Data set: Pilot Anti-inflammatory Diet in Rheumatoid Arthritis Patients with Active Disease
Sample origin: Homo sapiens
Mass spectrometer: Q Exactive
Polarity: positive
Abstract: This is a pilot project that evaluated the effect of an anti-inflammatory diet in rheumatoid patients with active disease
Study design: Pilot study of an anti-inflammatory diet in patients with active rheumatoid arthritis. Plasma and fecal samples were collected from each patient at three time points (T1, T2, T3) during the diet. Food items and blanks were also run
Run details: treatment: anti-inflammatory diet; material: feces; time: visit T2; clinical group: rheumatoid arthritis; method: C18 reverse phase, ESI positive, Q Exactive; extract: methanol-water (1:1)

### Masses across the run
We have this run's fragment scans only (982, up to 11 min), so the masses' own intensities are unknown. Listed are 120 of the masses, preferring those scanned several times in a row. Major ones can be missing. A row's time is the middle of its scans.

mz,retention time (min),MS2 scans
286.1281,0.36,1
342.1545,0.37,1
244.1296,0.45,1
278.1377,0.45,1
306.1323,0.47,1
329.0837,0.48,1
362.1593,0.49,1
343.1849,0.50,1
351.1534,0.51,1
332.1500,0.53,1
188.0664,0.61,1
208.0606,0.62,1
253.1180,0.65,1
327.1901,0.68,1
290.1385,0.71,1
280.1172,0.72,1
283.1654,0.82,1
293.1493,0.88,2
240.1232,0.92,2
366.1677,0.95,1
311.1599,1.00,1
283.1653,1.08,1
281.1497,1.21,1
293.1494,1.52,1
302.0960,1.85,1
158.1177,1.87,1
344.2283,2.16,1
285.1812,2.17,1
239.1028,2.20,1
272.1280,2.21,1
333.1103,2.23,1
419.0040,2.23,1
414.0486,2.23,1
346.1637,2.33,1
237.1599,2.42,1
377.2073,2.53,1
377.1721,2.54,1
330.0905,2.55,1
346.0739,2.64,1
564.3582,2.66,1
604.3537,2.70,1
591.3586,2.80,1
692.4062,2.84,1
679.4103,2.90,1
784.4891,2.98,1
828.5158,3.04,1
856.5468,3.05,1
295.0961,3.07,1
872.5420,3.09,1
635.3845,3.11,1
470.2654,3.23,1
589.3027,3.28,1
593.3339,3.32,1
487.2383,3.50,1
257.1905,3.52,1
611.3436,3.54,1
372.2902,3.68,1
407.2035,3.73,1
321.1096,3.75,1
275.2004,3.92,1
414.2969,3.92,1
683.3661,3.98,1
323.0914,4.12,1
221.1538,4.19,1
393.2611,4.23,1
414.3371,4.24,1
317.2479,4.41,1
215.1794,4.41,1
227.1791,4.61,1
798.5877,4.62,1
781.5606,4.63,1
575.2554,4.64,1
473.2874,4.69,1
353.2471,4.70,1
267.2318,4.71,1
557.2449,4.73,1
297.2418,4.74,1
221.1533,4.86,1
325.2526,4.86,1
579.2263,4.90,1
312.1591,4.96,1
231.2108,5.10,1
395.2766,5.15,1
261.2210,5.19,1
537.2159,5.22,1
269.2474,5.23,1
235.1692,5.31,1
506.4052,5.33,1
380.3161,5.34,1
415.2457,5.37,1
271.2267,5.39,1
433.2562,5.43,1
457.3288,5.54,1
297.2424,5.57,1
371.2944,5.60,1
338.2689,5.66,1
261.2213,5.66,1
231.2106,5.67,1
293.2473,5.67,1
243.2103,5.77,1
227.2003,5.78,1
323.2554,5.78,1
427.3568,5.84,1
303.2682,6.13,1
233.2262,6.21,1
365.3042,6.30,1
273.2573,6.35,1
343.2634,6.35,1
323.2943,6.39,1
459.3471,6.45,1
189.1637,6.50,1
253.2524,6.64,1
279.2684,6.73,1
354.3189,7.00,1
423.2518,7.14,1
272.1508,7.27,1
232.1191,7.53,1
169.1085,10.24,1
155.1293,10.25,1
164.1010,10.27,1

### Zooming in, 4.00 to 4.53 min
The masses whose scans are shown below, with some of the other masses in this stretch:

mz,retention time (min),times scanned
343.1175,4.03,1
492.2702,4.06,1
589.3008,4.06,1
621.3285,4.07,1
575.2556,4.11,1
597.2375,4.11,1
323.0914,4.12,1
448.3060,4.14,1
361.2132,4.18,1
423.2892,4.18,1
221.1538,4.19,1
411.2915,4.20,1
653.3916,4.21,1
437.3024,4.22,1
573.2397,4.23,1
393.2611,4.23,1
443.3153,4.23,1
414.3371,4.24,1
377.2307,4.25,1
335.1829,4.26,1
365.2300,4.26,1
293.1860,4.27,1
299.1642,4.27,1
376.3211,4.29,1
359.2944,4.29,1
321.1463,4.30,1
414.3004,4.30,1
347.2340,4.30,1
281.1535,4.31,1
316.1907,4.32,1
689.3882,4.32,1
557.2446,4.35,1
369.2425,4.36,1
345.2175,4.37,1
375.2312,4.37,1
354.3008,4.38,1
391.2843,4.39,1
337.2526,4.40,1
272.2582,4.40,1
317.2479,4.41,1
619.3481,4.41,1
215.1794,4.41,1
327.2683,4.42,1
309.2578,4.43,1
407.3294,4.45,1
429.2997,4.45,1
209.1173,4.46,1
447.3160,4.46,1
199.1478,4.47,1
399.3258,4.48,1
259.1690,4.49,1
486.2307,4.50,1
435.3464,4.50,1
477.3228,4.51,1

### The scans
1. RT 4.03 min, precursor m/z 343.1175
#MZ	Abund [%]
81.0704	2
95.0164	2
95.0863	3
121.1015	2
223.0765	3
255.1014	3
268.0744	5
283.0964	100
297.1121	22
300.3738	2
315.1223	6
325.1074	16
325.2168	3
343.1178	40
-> Composition C19H19O6+; not identified further.
Peak assignments: m/z 343.1178 C19H19O6+ (precursor); m/z 325.1074 C19H17O5+ (loss of H2O); m/z 315.1223 C18H19O5+ (loss of CO); m/z 297.1121 C18H17O4+ (loss of CH2O2); m/z 283.0964 C17H15O4+ (loss of C2H4O2)

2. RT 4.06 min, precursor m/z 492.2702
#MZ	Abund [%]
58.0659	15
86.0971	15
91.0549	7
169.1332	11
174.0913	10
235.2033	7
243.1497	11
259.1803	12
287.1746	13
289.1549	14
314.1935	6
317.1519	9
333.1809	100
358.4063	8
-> C25H38N3O7+; most likely C25H37N3O7 as [M+H]+. No structure assigned. Likely class: Carboxylic acids and derivatives.
Peak assignments: m/z 333.1809 C18H25N2O4+; m/z 314.1935 C11H28N3O7+; m/z 289.1549 C16H21N2O3+; m/z 259.1803 C16H23N2O+; m/z 243.1497 C15H19N2O+; m/z 174.0913 C11H12NO+; m/z 169.1332 C9H17N2O+; m/z 91.0549 C7H7+; m/z 86.0971 C5H12N+; m/z 58.0659 C3H8N+

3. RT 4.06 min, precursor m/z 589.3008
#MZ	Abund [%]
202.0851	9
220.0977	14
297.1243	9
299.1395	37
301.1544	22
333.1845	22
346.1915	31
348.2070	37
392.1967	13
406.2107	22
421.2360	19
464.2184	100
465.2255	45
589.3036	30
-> C31H42N4NaO6+; most likely C31H42N4O6 as [M+Na]+. No structure assigned.
Peak assignments: m/z 589.3036 C31H42N4NaO6+ (precursor); m/z 465.2255 C26H34NaO6+; m/z 406.2107 C22H29N3NaO3+; m/z 346.1915 C22H24N3O+; m/z 301.1544 C17H21N2O3+; m/z 299.1395 C17H19N2O3+; m/z 297.1243 C17H17N2O3+; m/z 220.0977 C12H14NO3+; m/z 202.0851 C10H13NNaO2+

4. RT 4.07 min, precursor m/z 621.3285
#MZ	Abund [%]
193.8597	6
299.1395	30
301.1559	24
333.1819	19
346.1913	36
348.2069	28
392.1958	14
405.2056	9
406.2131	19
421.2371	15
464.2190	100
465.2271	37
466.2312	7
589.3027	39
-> C34H45N4O7+; most likely C34H44N4O7 as [M+H]+. No structure assigned.
Peak assignments: m/z 589.3027 C33H41N4O6+ (loss of CH4O); m/z 464.2190 C26H30N3O5+; m/z 406.2131 C24H28N3O3+; m/z 392.1958 C20H28N2O6+•; m/z 348.2069 C22H26N3O+; m/z 346.1913 C22H24N3O+; m/z 333.1819 C18H25N2O4+; m/z 301.1559 C17H21N2O3+; m/z 299.1395 C17H19N2O3+

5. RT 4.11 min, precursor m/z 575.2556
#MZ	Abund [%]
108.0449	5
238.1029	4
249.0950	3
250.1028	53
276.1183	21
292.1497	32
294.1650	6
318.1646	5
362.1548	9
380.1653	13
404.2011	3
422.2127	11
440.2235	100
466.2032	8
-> C33H35FN2O6, [M+H]+: para-Hydroxyatorvastatin or an isomer (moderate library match). CC(C)c1c(C(=O)Nc2ccc(O)cc2)c(-c2ccccc2)c(-c2ccc(F)cc2)n1CCC(O)CC(O)CC(=O)O Alternative with the same formula: ortho-Hydroxyatorvastatin (CC(C)c1c(C(=O)Nc2ccccc2O)c(-c2ccccc2)c(-c2ccc(F)cc2)n1CCC(O)CC(O)CC(=O)O).
Peak assignments: m/z 404.2011 C29H26NO+; m/z 294.1650 C20H21FN+; m/z 292.1497 C20H19FN+; m/z 276.1183 C19H15FN+; m/z 250.1028 C17H13FN+; m/z 238.1029 C16H13FN+

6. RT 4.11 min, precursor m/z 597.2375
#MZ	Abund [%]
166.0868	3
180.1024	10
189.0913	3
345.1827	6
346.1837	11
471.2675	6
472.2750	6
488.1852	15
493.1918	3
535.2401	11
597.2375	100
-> Appears at about the same time as scan 5, and the two masses fit one molecule, C33H35FN2O6, as [M+H]+ there and [M+Na]+ here. From this scan alone: Tentatively ortho-Hydroxyatorvastatin, CC(C)c1c(C(=O)Nc2ccccc2O)c(-c2ccccc2)c(-c2ccc(F)cc2)n1CCC(O)CC(O)CC(=O)O or a related isomer (C33H35FN2O6, [M+Na]+).
Peak assignments: m/z 597.2375 C33H35FN2NaO6+ (precursor); m/z 535.2401 C32H33FN2NaO3+ (loss of CH2O3); m/z 189.0913 C12H13O2+; m/z 180.1024 C10H14NO2+
Possible structures for C33H35FN2O6 [M+Na]+ (probability): ortho-Hydroxyatorvastatin, CC(C)c1c(C(=O)Nc2ccccc2O)c(-c2ccccc2)c(-c2ccc(F)cc2)n1CCC(O)CC(O)CC(=O)O (0.44); para-Hydroxyatorvastatin, CC(C)c1c(C(=O)Nc2ccc(O)cc2)c(-c2ccccc2)c(-c2ccc(F)cc2)n1CCC(O)CC(O)CC(=O)O (0.06); not listed (0.50)

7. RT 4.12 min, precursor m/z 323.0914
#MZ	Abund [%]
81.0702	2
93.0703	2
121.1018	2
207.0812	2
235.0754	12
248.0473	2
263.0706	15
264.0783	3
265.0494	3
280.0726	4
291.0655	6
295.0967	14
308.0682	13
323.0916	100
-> Composition C19H15O5+; not identified further.
Peak assignments: m/z 323.0916 C19H15O5+ (precursor); m/z 308.0682 C18H12O5+•; m/z 295.0967 C18H15O4+ (loss of CO); m/z 291.0655 C18H11O4+ (loss of CH4O); m/z 280.0726 C17H12O4+•; m/z 265.0494 C16H9O4+ (loss of C3H6O); m/z 264.0783 C17H12O3+•; m/z 263.0706 C17H11O3+ (loss of C2H4O2); m/z 235.0754 C16H11O2+ (loss of C3H4O3); m/z 207.0812 C15H11O+; m/z 93.0703 C7H9+

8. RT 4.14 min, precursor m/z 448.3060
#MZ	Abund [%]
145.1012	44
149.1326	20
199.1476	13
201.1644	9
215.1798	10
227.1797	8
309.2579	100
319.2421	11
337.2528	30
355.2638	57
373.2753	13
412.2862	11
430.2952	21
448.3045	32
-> Composition C26H42NO5+; not identified further. Likely class: Steroids and steroid derivatives.
Peak assignments: m/z 448.3045 C26H42NO5+ (precursor); m/z 430.2952 C26H40NO4+ (loss of H2O); m/z 412.2862 C26H38NO3+ (loss of 2 H2O); m/z 373.2753 C24H37O3+ (loss of C2H5NO2); m/z 355.2638 C24H35O2+ (loss of C2H7NO3); m/z 337.2528 C24H33O+; m/z 319.2421 C24H31+; m/z 309.2579 C23H33+; m/z 227.1797 C17H23+; m/z 215.1798 C16H23+; m/z 201.1644 C15H21+; m/z 149.1326 C11H17+; m/z 145.1012 C11H13+

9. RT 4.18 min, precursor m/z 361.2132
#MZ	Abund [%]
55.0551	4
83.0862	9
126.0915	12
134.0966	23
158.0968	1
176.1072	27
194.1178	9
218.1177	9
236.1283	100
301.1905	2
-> Formula candidates: C20H29N2O4+ 0.25. Low-mass fragments fit 134.0966 C9H12N+, 126.0915 C7H12NO+, 83.0862 C6H11+.

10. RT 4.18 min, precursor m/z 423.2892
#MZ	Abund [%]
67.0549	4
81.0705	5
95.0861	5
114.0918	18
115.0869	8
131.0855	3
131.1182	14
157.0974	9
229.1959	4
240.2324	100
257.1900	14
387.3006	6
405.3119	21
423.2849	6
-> C20H43N2O5S+; most likely C20H42N2O5S as [M+H]+. No structure assigned.
Peak assignments: m/z 423.2849 C20H43N2O5S+ (precursor); m/z 257.1900 C18H25O+; m/z 240.2324 C15H30NO+; m/z 229.1959 C17H25+; m/z 157.0974 C7H13N2O2+; m/z 131.1182 C6H15N2O+; m/z 115.0869 C5H11N2O+; m/z 114.0918 C6H12NO+; m/z 95.0861 C7H11+; m/z 81.0705 C6H9+
Possible structures for C20H42N2O5S [M+H]+ (probability): CCCCCCCCCCCC(=O)NCCC[N+](C)(C)CC(O)CS(=O)(=O)[O-] (0.35); not listed (0.65)

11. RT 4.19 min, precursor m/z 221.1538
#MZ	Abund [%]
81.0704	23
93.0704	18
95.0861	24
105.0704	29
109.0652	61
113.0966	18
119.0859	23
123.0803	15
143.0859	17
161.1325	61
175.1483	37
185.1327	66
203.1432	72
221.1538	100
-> Composition C14H21O2+; not identified further.
Peak assignments: m/z 221.1538 C14H21O2+ (precursor); m/z 203.1432 C14H19O+ (loss of H2O); m/z 185.1327 C14H17+ (loss of 2 H2O); m/z 175.1483 C13H19+ (loss of CH2O2); m/z 161.1325 C12H17+ (loss of C2H4O2); m/z 143.0859 C11H11+; m/z 123.0803 C8H11O+ (loss of C6H10O); m/z 119.0859 C9H11+; m/z 113.0966 C7H13O+; m/z 109.0652 C7H9O+; m/z 105.0704 C8H9+; m/z 95.0861 C7H11+; m/z 93.0704 C7H9+; m/z 81.0704 C6H9+

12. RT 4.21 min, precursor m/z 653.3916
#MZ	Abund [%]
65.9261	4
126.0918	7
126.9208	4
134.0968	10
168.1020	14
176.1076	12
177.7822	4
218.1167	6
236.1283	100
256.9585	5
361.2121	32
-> Low-mass fragments fit 134.0968 C9H12N+, 126.0918 C7H12NO+.

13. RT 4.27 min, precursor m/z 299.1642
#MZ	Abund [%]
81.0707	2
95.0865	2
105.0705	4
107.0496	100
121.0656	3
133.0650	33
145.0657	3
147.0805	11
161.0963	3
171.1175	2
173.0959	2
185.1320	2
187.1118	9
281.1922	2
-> Level 3: related to the [M+H-H2O]+ ion of Enterodiol, OCC(Cc1cccc(O)c1)C(CO)Cc1cccc(O)c1, with +CH2 (+14.0157 Da). That gives C19H23O3+. Probably one more CH2 (methylated form or homolog); the site is not known. Treat the relationship as a lead only.
Peak assignments: m/z 187.1118 C13H15O+; m/z 173.0959 C12H13O+; m/z 161.0963 C11H13O+; m/z 147.0805 C10H11O+; m/z 145.0657 C10H9O+; m/z 133.0650 C9H9O+; m/z 121.0656 C8H9O+; m/z 107.0496 C7H7O+; m/z 105.0705 C8H9+

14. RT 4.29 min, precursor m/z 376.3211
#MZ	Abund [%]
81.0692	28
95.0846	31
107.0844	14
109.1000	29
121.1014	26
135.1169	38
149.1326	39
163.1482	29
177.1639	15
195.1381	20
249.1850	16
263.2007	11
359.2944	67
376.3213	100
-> Composition C24H42NO2+; not identified further.
Peak assignments: m/z 376.3213 C24H42NO2+ (precursor); m/z 359.2944 C24H39O2+ (loss of NH3); m/z 263.2007 C17H27O2+; m/z 249.1850 C16H25O2+; m/z 195.1381 C12H19O2+; m/z 177.1639 C13H21+; m/z 163.1482 C12H19+; m/z 149.1326 C11H17+; m/z 135.1169 C10H15+; m/z 121.1014 C9H13+; m/z 81.0692 C6H9+

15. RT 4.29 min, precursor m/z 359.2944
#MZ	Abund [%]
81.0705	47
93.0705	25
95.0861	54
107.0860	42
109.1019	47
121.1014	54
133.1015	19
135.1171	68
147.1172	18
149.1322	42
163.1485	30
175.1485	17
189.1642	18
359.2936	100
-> Composition C24H39O2+; not identified further. Likely class: Steroids and steroid derivatives.
Peak assignments: m/z 359.2936 C24H39O2+ (precursor); m/z 189.1642 C14H21+; m/z 175.1485 C13H19+; m/z 163.1485 C12H19+; m/z 149.1322 C11H17+; m/z 147.1172 C11H15+; m/z 135.1171 C10H15+; m/z 133.1015 C10H13+; m/z 121.1014 C9H13+; m/z 109.1019 C8H13+; m/z 107.0860 C8H11+; m/z 95.0861 C7H11+; m/z 93.0705 C7H9+; m/z 81.0705 C6H9+

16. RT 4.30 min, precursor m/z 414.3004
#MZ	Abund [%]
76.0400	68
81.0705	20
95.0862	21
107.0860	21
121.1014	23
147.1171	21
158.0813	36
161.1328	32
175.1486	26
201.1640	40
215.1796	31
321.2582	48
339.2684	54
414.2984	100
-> Putatively Glycoursodeoxycholic acid (C26H43NO5, [M+H-2H2O]+): CC(CCC(=O)NCC(=O)O)C1CCC2C3C(O)CC4CC(O)CCC4(C)C3CCC12C. (Lipids and lipid-like molecules > Steroids and steroid derivatives).
Peak assignments: m/z 414.2984 C26H40NO3+ (precursor); m/z 339.2684 C24H35O+ (loss of C2H5NO2); m/z 321.2582 C24H33+ (loss of C2H7NO3); m/z 215.1796 C16H23+; m/z 201.1640 C15H21+; m/z 175.1486 C13H19+; m/z 161.1328 C12H17+; m/z 158.0813 C7H12NO3+ (*C(C)CCC(=O)NCC(=O)O); m/z 147.1171 C11H15+; m/z 121.1014 C9H13+; m/z 107.0860 C8H11+; m/z 95.0862 C7H11+; m/z 81.0705 C6H9+; m/z 76.0400 C2H6NO2+

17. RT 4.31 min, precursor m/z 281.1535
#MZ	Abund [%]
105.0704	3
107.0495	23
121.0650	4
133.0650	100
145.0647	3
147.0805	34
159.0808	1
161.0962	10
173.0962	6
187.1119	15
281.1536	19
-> Composition C19H21O2+; not identified further.
Peak assignments: m/z 281.1536 C19H21O2+ (precursor); m/z 187.1119 C13H15O+ (loss of C6H6O); m/z 173.0962 C12H13O+; m/z 161.0962 C11H13O+; m/z 147.0805 C10H11O+; m/z 133.0650 C9H9O+; m/z 121.0650 C8H9O+; m/z 107.0495 C7H7O+

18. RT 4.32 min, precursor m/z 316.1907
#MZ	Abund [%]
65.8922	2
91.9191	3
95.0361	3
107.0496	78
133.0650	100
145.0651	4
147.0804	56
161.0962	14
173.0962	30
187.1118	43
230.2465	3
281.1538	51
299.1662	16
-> C19H26NO3+; most likely C19H22O3 as [M+NH4]+. No structure assigned.
Peak assignments: m/z 281.1538 C19H21O2+ (loss of H2O + NH3); m/z 187.1118 C13H15O+; m/z 173.0962 C12H13O+; m/z 161.0962 C11H13O+; m/z 147.0804 C10H11O+; m/z 133.0650 C9H9O+; m/z 107.0496 C7H7O+
Possible structures for C19H22O3 [M+NH4]+ (probability): 1,7-bis(3-hydroxyphenyl)heptan-3-one, O=C(CCCCc1cccc(O)c1)CCc1cccc(O)c1 (0.26); 1,7-bis(3-hydroxyphenyl)heptan-4-one, O=C(CCCc1cccc(O)c1)CCCc1cccc(O)c1 (0.04); not listed (0.70)

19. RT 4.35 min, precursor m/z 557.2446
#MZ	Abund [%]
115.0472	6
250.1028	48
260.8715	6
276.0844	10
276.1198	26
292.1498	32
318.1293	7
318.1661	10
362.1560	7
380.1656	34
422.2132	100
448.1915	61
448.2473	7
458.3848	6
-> C33H34FN2O5+; most likely C33H33FN2O5 as [M+H]+. No structure assigned.
Peak assignments: m/z 318.1661 C22H21FN+; m/z 292.1498 C20H19FN+; m/z 276.1198 C19H15FN+; m/z 250.1028 C17H13FN+
Possible structures for C33H33FN2O5 [M+H]+ (probability): O-Hydroxyatorvastatin lactone, CC(C)c1c(C(=O)Nc2ccccc2O)c(-c2ccccc2)c(-c2ccc(F)cc2)n1CCC1CC(O)CC(=O)O1 (0.14); P-Hydroxyatorvastatin lactone, CC(C)c1c(C(=O)Nc2ccc(O)cc2)c(-c2ccccc2)c(-c2ccc(F)cc2)n1CCC1CC(O)CC(=O)O1 (0.13); CC(C)c1c(C(=O)Nc2ccc(O)cc2)c(-c2ccccc2)c(-c2ccc(F)cc2)n1CCC(O)CC=CC(=O)O (in silico) (0.06); not listed (0.67)

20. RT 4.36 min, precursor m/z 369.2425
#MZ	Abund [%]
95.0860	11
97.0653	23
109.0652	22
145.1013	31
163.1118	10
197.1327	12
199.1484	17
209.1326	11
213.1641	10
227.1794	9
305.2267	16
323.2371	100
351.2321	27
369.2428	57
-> Composition C24H33O3+; not identified further. Likely class: Steroids and steroid derivatives.
Peak assignments: m/z 369.2428 C24H33O3+ (precursor); m/z 351.2321 C24H31O2+ (loss of H2O); m/z 323.2371 C23H31O+ (loss of CH2O2); m/z 305.2267 C23H29+ (loss of CH2O2 + H2O); m/z 227.1794 C17H23+; m/z 213.1641 C16H21+; m/z 209.1326 C16H17+; m/z 199.1484 C15H19+; m/z 197.1327 C15H17+; m/z 163.1118 C11H15O+; m/z 145.1013 C11H13+; m/z 109.0652 C7H9O+; m/z 97.0653 C6H9O+; m/z 95.0860 C7H11+

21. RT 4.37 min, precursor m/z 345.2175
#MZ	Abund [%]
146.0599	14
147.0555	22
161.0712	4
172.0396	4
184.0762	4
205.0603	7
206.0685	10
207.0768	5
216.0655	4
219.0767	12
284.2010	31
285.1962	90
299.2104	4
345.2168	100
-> C20H29N2O3+; most likely C20H28N2O3 as [M+H]+. No structure assigned.
Peak assignments: m/z 345.2168 C20H29N2O3+ (precursor); m/z 285.1962 C18H25N2O+ (loss of C2H4O2); m/z 284.2010 C19H26NO+ (loss of CH3NO2); m/z 219.0767 C11H11N2O3+; m/z 216.0655 C12H10NO3+; m/z 207.0768 C10H11N2O3+; m/z 206.0685 C10H10N2O3+•; m/z 205.0603 C10H9N2O3+; m/z 184.0762 C12H10NO+; m/z 172.0396 C10H6NO2+; m/z 161.0712 C9H9N2O+; m/z 147.0555 C8H7N2O+; m/z 146.0599 C9H8NO+

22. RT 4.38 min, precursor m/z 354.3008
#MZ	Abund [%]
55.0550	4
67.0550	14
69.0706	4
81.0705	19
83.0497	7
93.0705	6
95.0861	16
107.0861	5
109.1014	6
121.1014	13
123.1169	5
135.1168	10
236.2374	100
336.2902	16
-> C21H40NO3+; most likely C21H39NO3 as [M+H]+. No structure assigned.
Peak assignments: m/z 336.2902 C21H38NO2+ (loss of H2O); m/z 236.2374 C16H30N+; m/z 135.1168 C10H15+; m/z 123.1169 C9H15+; m/z 121.1014 C9H13+; m/z 109.1014 C8H13+; m/z 107.0861 C8H11+; m/z 95.0861 C7H11+; m/z 93.0705 C7H9+; m/z 83.0497 C5H7O+; m/z 81.0705 C6H9+; m/z 69.0706 C5H9+; m/z 67.0550 C5H7+; m/z 55.0550 C4H7+

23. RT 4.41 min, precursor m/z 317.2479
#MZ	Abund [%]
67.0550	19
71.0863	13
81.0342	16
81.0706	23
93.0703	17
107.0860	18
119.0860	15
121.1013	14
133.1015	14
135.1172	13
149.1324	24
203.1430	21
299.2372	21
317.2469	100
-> Composition C21H33O2+; not identified further.
Peak assignments: m/z 317.2469 C21H33O2+ (precursor); m/z 299.2372 C21H31O+ (loss of H2O); m/z 203.1430 C14H19O+; m/z 149.1324 C11H17+; m/z 135.1172 C10H15+; m/z 133.1015 C10H13+; m/z 121.1013 C9H13+; m/z 119.0860 C9H11+; m/z 107.0860 C8H11+; m/z 93.0703 C7H9+; m/z 81.0706 C6H9+; m/z 81.0342 C5H5O+; m/z 71.0863 C5H11+; m/z 67.0550 C5H7+

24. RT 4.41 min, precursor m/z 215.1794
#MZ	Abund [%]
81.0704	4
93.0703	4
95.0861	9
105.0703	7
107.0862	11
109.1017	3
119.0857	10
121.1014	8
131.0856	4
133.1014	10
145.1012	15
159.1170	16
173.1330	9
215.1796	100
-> Composition C16H23+; not identified further.
Peak assignments: m/z 215.1796 C16H23+ (precursor); m/z 173.1330 C13H17+ (loss of C3H6); m/z 159.1170 C12H15+ (loss of C4H8); m/z 145.1012 C11H13+ (loss of C5H10); m/z 133.1014 C10H13+ (loss of C6H10); m/z 131.0856 C10H11+ (loss of C6H12); m/z 121.1014 C9H13+ (loss of C7H10); m/z 119.0857 C9H11+ (loss of C7H12); m/z 109.1017 C8H13+; m/z 107.0862 C8H11+; m/z 105.0703 C8H9+; m/z 95.0861 C7H11+; m/z 93.0703 C7H9+; m/z 81.0704 C6H9+

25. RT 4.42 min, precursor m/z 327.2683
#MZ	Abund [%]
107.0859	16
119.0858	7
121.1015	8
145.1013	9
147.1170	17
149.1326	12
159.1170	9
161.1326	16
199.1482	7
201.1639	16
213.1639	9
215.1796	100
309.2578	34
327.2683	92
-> Composition C23H35O+; not identified further.
Peak assignments: m/z 327.2683 C23H35O+ (precursor); m/z 309.2578 C23H33+ (loss of H2O); m/z 215.1796 C16H23+; m/z 213.1639 C16H21+; m/z 201.1639 C15H21+; m/z 199.1482 C15H19+; m/z 161.1326 C12H17+; m/z 159.1170 C12H15+; m/z 149.1326 C11H17+; m/z 147.1170 C11H15+; m/z 145.1013 C11H13+; m/z 121.1015 C9H13+; m/z 119.0858 C9H11+; m/z 107.0859 C8H11+

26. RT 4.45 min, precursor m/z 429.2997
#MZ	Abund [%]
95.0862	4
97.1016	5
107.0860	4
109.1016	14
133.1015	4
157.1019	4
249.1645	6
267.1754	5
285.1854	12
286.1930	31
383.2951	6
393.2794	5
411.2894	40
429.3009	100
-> Composition C27H41O4+; not identified further.
Peak assignments: m/z 429.3009 C27H41O4+ (precursor); m/z 411.2894 C27H39O3+ (loss of H2O); m/z 393.2794 C27H37O2+ (loss of 2 H2O); m/z 383.2951 C26H39O2+ (loss of CH2O2); m/z 286.1930 C19H26O2+•; m/z 285.1854 C19H25O2+; m/z 267.1754 C19H23O+; m/z 157.1019 C12H13+; m/z 133.1015 C10H13+; m/z 109.1016 C8H13+; m/z 107.0860 C8H11+; m/z 97.1016 C7H13+; m/z 95.0862 C7H11+

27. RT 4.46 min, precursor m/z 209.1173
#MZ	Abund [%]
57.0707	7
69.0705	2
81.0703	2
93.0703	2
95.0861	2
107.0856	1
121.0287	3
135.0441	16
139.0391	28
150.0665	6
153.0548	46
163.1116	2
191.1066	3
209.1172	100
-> Composition C12H17O3+; not identified further.
Peak assignments: m/z 209.1172 C12H17O3+ (precursor); m/z 191.1066 C12H15O2+ (loss of H2O); m/z 163.1116 C11H15O+ (loss of CH2O2); m/z 153.0548 C8H9O3+ (loss of C4H8); m/z 139.0391 C7H7O3+ (loss of C5H10); m/z 135.0441 C8H7O2+ (loss of C4H10O); m/z 121.0287 C7H5O2+ (loss of C5H12O); m/z 57.0707 C4H9+

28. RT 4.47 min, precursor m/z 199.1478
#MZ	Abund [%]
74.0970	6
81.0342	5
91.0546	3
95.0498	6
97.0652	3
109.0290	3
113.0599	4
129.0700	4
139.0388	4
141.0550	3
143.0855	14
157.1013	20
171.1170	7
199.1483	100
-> Composition C15H19+; not identified further. This scan alone may not settle the call.
Peak assignments: m/z 199.1483 C15H19+ (precursor); m/z 171.1170 C13H15+ (loss of C2H4); m/z 157.1013 C12H13+ (loss of C3H6); m/z 143.0855 C11H11+ (loss of C4H8); m/z 129.0700 C10H9+ (loss of C5H10); m/z 91.0546 C7H7+

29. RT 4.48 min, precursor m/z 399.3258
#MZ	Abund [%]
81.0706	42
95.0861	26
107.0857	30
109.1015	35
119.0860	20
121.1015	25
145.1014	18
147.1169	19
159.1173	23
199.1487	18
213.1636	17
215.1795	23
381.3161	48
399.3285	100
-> Composition C27H43O2+; not identified further. Likely class: Steroids and steroid derivatives.
Peak assignments: m/z 399.3285 C27H43O2+ (precursor); m/z 381.3161 C27H41O+ (loss of H2O); m/z 215.1795 C16H23+; m/z 213.1636 C16H21+; m/z 199.1487 C15H19+; m/z 159.1173 C12H15+; m/z 147.1169 C11H15+; m/z 145.1014 C11H13+; m/z 121.1015 C9H13+; m/z 119.0860 C9H11+; m/z 109.1015 C8H13+; m/z 107.0857 C8H11+; m/z 95.0861 C7H11+; m/z 81.0706 C6H9+

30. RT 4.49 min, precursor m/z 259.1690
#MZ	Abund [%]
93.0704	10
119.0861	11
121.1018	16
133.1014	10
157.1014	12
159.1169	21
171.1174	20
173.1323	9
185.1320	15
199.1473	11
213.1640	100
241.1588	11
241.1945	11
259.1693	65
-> Composition C17H23O2+; not identified further.
Peak assignments: m/z 259.1693 C17H23O2+ (precursor); m/z 241.1588 C17H21O+ (loss of H2O); m/z 213.1640 C16H21+ (loss of CH2O2); m/z 185.1320 C14H17+ (loss of C3H6O2); m/z 173.1323 C13H17+ (loss of C4H6O2); m/z 171.1174 C13H15+ (loss of C4H8O2); m/z 159.1169 C12H15+; m/z 157.1014 C12H13+; m/z 133.1014 C10H13+; m/z 121.1018 C9H13+; m/z 119.0861 C9H11+; m/z 93.0704 C7H9+

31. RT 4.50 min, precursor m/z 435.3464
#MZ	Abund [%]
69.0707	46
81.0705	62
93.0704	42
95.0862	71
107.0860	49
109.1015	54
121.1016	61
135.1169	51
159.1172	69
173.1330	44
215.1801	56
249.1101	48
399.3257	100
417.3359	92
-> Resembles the [M+H]+ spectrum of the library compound (CC(C)CCCC(C)C1CCC2C3CC4OC45CC(O)CCC5(C)C3CCC12C, m/z 403.3571); the precursor differs by +O2. That gives C27H46O4 ([M+H]+). The link is tentative.
Peak assignments: m/z 417.3359 C27H45O3+ (loss of H2O); m/z 399.3257 C27H43O2+ (loss of 2 H2O); m/z 215.1801 C16H23+; m/z 173.1330 C13H17+; m/z 159.1172 C12H15+; m/z 135.1169 C10H15+; m/z 121.1016 C9H13+; m/z 109.1015 C8H13+; m/z 107.0860 C8H11+; m/z 95.0862 C7H11+; m/z 93.0704 C7H9+; m/z 81.0705 C6H9+; m/z 69.0707 C5H9+

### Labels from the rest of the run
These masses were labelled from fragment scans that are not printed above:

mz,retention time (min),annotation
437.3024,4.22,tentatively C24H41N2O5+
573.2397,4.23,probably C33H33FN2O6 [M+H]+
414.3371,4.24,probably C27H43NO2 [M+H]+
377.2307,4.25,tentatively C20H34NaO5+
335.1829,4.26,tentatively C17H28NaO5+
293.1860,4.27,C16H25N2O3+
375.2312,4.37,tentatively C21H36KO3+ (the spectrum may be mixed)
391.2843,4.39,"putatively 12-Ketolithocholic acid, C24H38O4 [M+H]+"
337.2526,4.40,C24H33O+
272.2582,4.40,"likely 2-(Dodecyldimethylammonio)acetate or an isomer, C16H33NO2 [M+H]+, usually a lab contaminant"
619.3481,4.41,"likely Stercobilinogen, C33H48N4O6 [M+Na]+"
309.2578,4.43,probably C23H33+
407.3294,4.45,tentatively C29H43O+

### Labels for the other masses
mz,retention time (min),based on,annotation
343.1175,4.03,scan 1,C19H19O6+
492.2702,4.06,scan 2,probably C25H37N3O7 [M+H]+
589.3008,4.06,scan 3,probably C31H42N4O6 [M+Na]+
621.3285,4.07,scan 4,probably C34H44N4O7 [M+H]+
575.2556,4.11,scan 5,"tentatively para-Hydroxyatorvastatin or an isomer, C33H35FN2O6 [M+H]+"
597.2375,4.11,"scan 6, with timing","tentatively ortho-Hydroxyatorvastatin or an isomer, C33H35FN2O6 [M+Na]+, though it may just be [M+Na]+ of the molecule that gives 575.2556 (tentatively para-Hydroxyatorvastatin or an isomer)"
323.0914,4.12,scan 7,C19H15O5+
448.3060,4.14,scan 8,C26H42NO5+
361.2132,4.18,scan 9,no label
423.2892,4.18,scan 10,probably C20H42N2O5S [M+H]+
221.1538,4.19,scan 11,C14H21O2+
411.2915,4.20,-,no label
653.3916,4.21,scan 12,no label
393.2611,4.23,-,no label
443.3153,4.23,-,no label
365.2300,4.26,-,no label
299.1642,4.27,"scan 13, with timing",probably [M+H]+ of the molecule that gives 316.1907 (C19H22O3)
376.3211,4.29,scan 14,C24H42NO2+
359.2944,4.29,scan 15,C24H39O2+
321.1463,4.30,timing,probably [M+Na]+ of the molecule that gives 316.1907 (C19H22O3)
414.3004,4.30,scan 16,"putatively Glycoursodeoxycholic acid, C26H43NO5 [M+H-2H2O]+"
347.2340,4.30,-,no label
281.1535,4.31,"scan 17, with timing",probably [M+H-H2O]+ of the molecule that gives 316.1907 (C19H22O3)
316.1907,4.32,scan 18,probably C19H22O3 [M+NH4]+
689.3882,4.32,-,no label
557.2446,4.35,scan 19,probably C33H33FN2O5 [M+H]+
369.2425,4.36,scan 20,C24H33O3+
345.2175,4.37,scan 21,probably C20H28N2O3 [M+H]+
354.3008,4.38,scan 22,probably C21H39NO3 [M+H]+
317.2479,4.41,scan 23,C21H33O2+
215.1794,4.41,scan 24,C16H23+
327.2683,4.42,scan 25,C23H35O+
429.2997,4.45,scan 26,C27H41O4+
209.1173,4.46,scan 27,C12H17O3+
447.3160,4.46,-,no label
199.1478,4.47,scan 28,probably C15H19+
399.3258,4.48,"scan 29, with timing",probably [M+H-2H2O]+ of the molecule that gives 435.3464 (C27H46O4)
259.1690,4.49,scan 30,C17H23O2+
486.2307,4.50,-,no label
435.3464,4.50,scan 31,probably C27H46O4 [M+H]+
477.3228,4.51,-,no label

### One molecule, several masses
- At 4.32 min, 4 masses probably come from one molecule, C19H22O3: 316.1907 [M+NH4]+, 299.1642 [M+H]+, 321.1463 [M+Na]+ and 281.1535 [M+H-H2O]+.
- At 4.50 min, 2 masses probably come from one molecule, C27H46O4: 435.3464 [M+H]+ and 399.3258 [M+H-2H2O]+.